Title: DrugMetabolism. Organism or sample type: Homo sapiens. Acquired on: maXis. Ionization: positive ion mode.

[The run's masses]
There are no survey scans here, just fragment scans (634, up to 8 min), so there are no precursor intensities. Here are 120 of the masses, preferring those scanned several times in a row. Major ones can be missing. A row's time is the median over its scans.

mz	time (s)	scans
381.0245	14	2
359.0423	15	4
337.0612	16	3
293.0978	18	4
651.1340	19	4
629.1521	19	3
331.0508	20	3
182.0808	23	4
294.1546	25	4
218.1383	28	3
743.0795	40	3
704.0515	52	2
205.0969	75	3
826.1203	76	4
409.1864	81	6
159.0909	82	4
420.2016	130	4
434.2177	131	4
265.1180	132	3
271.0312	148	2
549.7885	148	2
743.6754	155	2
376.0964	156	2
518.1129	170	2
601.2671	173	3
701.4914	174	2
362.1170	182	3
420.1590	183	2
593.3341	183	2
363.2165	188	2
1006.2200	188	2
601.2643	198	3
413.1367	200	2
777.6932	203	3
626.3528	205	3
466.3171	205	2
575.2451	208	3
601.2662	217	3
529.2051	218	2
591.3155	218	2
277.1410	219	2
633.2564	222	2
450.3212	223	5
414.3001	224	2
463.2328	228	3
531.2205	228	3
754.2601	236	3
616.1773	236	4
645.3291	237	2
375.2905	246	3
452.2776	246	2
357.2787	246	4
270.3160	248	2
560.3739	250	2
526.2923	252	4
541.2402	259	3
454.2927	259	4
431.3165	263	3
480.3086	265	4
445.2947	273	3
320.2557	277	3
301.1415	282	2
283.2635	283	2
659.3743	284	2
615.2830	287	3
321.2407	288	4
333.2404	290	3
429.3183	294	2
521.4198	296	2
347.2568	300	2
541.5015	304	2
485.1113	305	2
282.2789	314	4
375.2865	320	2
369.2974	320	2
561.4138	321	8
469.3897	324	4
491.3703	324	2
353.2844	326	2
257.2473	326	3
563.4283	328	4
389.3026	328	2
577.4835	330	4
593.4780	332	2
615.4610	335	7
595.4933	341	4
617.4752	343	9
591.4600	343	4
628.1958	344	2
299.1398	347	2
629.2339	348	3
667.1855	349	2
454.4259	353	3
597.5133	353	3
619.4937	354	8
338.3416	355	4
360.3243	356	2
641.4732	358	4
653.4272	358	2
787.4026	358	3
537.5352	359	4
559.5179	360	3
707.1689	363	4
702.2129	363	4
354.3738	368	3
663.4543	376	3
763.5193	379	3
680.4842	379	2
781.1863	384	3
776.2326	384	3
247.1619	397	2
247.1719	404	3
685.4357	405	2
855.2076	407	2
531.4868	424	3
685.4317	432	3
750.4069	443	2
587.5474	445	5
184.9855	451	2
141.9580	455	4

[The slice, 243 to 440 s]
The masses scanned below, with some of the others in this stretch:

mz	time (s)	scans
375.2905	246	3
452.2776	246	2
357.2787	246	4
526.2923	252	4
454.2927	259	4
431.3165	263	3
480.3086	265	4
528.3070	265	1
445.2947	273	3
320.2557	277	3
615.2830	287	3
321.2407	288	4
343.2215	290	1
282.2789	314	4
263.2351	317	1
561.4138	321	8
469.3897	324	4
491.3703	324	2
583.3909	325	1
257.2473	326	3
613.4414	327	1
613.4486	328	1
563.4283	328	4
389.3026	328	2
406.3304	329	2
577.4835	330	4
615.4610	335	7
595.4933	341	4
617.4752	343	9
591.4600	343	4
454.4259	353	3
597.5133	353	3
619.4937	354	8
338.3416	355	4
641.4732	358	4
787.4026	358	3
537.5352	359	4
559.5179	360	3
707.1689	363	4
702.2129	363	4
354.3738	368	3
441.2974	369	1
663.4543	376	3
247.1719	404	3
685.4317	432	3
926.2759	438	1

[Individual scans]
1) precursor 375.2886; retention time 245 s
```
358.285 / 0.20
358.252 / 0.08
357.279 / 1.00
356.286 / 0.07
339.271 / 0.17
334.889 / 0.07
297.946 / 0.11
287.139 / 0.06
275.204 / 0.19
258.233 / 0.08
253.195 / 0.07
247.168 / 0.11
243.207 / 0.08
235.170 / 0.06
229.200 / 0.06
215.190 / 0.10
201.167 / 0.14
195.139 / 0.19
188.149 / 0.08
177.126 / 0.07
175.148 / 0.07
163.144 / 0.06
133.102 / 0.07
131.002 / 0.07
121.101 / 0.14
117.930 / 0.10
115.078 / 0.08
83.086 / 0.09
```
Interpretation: The ion is C24H39O3+. Class: Steroids and steroid derivatives.
Annotated peaks: 83.086 C6H11+; 121.101 C9H13+; 133.102 C10H13+; 175.148 C13H19+; 177.126 C12H17O+ (C12H22O2 lost); 195.139 C12H19O2+ (C12H20O lost); 235.170 C15H23O2+ (C9H16O lost); 243.207 C18H27+ (C6H12O3 lost); 247.168 C16H23O2+ (C8H16O lost); 357.279 C24H37O2+ (H2O lost)

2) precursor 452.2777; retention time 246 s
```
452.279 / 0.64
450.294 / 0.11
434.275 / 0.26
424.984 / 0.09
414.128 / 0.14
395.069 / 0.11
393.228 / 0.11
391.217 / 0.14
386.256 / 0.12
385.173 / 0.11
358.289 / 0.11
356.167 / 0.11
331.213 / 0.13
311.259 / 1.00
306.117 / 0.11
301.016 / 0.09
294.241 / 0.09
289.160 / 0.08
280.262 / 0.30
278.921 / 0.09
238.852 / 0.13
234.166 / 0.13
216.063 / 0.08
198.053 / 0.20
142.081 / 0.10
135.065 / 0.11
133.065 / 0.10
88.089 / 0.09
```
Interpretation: Lipid: LPE 16:1 (C21H42NO7P, [M+H]+). The chain is known only by its carbons and double bonds.
Annotated peaks: 133.065 C9H9O+; 135.065 C5H11O4+; 280.262 C18H34NO+ (C3H9O6P lost); 294.241 C18H32NO2+; 311.259 C19H35O3+ (C2H8NO4P lost); 452.279 C21H43NO7P+ (precursor)

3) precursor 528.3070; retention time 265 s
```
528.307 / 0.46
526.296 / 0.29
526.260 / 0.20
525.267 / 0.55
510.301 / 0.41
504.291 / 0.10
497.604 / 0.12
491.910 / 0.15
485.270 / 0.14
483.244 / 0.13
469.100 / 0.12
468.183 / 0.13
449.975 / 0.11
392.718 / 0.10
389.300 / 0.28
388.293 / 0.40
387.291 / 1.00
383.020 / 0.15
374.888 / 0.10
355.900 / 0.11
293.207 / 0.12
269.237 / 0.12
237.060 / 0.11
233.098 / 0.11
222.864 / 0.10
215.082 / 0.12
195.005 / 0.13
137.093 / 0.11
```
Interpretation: Best ion formula, uncertain: C27H47NO7P+. This scan alone may not settle the call.

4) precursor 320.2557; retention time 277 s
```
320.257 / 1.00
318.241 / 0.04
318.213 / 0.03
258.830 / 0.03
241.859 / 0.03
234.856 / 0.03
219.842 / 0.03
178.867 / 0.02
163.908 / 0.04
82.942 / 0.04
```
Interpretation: Best ion formula, uncertain: C20H34NO2+. This scan alone may not settle the call.

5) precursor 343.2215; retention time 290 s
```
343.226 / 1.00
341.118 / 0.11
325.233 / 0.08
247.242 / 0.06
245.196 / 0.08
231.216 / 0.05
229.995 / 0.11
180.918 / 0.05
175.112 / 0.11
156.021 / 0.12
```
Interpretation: Best ion formula, uncertain: C20H32NaO3+. This ion alone may not settle the call.

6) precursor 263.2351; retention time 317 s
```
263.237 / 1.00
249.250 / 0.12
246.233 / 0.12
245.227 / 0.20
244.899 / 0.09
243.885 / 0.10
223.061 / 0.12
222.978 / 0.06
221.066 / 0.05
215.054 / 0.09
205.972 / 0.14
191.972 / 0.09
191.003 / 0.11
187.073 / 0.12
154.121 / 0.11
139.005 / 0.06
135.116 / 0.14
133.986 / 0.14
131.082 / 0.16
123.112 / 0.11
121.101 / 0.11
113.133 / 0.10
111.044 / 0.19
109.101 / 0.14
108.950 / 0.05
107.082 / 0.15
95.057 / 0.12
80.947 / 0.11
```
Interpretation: The ion is C18H31O+. This scan alone may not settle the call.

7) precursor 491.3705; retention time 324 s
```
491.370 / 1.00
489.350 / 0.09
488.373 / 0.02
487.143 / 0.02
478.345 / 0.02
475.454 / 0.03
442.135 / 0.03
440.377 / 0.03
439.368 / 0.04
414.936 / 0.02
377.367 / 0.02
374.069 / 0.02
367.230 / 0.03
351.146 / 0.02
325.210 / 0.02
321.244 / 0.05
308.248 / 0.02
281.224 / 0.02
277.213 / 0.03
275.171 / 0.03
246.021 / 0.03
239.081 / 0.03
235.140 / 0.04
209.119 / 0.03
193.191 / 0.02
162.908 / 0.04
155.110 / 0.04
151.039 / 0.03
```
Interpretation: Best ion formula, uncertain: C30H51O5+. This scan alone may not settle the call.

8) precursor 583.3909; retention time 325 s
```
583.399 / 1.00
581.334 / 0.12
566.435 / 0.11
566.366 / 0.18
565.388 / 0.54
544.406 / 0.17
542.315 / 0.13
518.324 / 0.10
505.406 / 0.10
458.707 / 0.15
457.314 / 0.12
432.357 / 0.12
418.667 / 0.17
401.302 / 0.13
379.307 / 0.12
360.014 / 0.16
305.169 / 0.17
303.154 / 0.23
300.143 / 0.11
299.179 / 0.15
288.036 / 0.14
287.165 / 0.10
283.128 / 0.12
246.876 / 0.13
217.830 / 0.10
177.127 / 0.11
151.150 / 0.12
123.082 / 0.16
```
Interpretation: Best ion formula, uncertain: C34H56NaO6+. This ion alone may not settle the call.

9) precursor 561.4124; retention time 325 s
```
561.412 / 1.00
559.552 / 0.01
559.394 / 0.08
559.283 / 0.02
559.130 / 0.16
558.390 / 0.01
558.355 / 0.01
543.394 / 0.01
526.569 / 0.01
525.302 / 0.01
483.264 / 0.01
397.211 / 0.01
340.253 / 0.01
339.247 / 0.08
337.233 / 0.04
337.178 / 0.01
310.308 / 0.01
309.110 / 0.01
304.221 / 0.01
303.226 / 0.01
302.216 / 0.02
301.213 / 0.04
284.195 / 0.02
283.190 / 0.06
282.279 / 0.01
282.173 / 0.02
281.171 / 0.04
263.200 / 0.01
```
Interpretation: Best ion formula, uncertain: C32H58NaO6+. This scan alone may not settle the call.

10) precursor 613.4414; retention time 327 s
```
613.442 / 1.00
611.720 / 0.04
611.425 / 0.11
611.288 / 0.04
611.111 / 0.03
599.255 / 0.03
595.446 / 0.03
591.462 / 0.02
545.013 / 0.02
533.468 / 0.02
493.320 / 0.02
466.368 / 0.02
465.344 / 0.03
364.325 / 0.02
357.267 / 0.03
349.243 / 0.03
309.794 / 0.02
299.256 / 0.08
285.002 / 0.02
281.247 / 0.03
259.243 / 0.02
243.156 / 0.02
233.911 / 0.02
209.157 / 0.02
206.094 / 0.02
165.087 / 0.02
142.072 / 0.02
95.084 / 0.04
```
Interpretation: Best ion formula, uncertain: C36H62NaO6+. This ion alone may not settle the call.

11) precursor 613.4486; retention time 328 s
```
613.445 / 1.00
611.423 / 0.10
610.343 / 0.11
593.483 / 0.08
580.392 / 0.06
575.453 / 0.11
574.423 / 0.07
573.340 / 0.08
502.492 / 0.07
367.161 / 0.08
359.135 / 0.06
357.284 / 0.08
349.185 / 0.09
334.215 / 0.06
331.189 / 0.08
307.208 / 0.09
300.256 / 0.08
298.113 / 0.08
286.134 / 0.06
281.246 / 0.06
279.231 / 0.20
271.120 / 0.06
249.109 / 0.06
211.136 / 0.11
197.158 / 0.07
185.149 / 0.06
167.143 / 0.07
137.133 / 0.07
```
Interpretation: Best ion formula, uncertain: C36H62NaO6+. This ion alone may not settle the call.

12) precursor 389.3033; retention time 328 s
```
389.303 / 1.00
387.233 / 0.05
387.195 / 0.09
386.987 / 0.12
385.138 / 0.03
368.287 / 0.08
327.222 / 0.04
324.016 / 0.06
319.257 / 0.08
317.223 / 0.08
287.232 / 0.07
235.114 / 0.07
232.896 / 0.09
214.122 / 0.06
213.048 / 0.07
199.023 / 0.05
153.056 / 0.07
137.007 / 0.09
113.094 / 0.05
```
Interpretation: Best ion formula, uncertain: C23H42NaO3+. This ion alone may not settle the call.

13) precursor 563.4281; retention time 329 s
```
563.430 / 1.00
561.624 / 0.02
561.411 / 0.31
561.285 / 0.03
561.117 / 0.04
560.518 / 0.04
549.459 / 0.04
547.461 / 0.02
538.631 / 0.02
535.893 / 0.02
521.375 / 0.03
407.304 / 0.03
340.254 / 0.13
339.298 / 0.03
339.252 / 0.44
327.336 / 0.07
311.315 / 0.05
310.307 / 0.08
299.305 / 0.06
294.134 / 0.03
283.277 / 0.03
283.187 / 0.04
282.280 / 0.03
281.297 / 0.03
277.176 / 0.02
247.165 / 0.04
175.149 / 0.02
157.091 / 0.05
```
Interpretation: Best ion formula, uncertain: C32H60NaO6+. This scan alone may not settle the call.

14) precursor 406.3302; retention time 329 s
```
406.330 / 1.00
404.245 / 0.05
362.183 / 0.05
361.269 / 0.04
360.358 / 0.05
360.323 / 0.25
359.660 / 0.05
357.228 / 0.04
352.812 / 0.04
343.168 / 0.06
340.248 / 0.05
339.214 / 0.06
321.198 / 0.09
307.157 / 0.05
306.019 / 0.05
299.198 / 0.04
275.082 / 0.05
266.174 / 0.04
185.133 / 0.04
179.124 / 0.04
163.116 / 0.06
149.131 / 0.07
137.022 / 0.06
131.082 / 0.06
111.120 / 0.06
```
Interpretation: Best ion formula, uncertain: C25H44NO3+.

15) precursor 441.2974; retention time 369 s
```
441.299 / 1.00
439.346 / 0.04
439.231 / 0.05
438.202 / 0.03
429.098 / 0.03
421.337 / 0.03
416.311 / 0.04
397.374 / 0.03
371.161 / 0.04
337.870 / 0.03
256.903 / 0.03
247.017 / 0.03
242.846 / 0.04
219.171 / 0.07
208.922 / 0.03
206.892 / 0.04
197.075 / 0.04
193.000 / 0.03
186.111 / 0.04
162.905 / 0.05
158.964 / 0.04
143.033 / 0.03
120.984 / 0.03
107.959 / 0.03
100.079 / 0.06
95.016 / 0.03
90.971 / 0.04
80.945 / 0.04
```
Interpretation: Best ion formula, uncertain: C26H42NaO4+. This ion alone may not settle the call.

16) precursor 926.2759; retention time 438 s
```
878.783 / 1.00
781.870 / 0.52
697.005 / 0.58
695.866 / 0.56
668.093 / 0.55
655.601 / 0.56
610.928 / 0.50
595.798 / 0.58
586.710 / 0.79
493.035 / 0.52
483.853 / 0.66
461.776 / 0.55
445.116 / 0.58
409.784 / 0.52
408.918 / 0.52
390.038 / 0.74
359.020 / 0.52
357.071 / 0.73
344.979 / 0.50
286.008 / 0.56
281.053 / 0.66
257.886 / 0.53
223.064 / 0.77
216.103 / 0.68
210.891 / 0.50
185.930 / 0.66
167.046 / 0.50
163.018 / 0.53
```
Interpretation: Likely siloxane background ion. This scan alone may not settle the call.

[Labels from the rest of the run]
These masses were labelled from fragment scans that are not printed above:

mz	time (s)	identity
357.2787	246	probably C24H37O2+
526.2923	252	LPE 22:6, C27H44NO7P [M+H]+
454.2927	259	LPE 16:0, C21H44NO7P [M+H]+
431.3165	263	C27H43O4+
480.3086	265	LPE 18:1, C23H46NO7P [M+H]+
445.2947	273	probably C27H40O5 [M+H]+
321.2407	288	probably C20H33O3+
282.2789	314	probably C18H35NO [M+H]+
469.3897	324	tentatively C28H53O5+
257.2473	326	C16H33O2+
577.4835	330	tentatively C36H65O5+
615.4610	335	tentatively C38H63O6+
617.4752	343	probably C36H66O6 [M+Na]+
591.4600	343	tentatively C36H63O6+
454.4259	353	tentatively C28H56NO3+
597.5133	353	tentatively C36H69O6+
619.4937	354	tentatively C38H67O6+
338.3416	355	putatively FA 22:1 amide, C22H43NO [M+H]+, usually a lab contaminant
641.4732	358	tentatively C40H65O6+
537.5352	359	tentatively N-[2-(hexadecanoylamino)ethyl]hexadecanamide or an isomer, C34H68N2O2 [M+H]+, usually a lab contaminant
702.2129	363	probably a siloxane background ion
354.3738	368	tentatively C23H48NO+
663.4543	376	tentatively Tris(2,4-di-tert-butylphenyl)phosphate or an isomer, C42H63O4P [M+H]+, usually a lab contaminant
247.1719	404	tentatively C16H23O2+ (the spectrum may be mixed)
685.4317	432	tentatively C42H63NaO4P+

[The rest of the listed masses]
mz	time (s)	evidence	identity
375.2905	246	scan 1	C24H39O3+
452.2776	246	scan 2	LPE 16:1, C21H42NO7P [M+H]+
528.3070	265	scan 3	tentatively C27H47NO7P+
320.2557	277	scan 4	tentatively C20H34NO2+
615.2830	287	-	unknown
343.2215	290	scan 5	tentatively C20H32NaO3+
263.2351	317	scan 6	probably C18H31O+
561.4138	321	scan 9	tentatively C32H58NaO6+
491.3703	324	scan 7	tentatively C30H51O5+
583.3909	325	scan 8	tentatively C34H56NaO6+
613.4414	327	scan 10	tentatively C36H62NaO6+
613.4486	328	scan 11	tentatively C36H62NaO6+
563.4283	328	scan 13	tentatively C32H60NaO6+
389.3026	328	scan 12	tentatively C23H42NaO3+
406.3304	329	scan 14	tentatively C25H44NO3+
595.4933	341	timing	probably [M+H]+ of the molecule that gives 617.4752 (C36H66O6)
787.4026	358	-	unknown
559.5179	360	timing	probably [M+Na]+ of the molecule that gives 537.5352 (tentatively N-[2-(hexadecanoylamino)ethyl]hexadecanamide or an isomer), usually a lab contaminant
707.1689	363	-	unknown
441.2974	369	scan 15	tentatively C26H42NaO4+
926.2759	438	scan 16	probably a siloxane background ion

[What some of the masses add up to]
- At 343 s, 2 masses probably come from one molecule, C36H66O6: 617.4752 [M+Na]+ and 595.4933 [M+H]+.
- At 359 s, 2 masses probably come from one molecule, tentatively N-[2-(hexadecanoylamino)ethyl]hexadecanamide or an isomer (C34H68N2O2), usually a lab contaminant: 537.5352 [M+H]+ and 559.5179 [M+Na]+.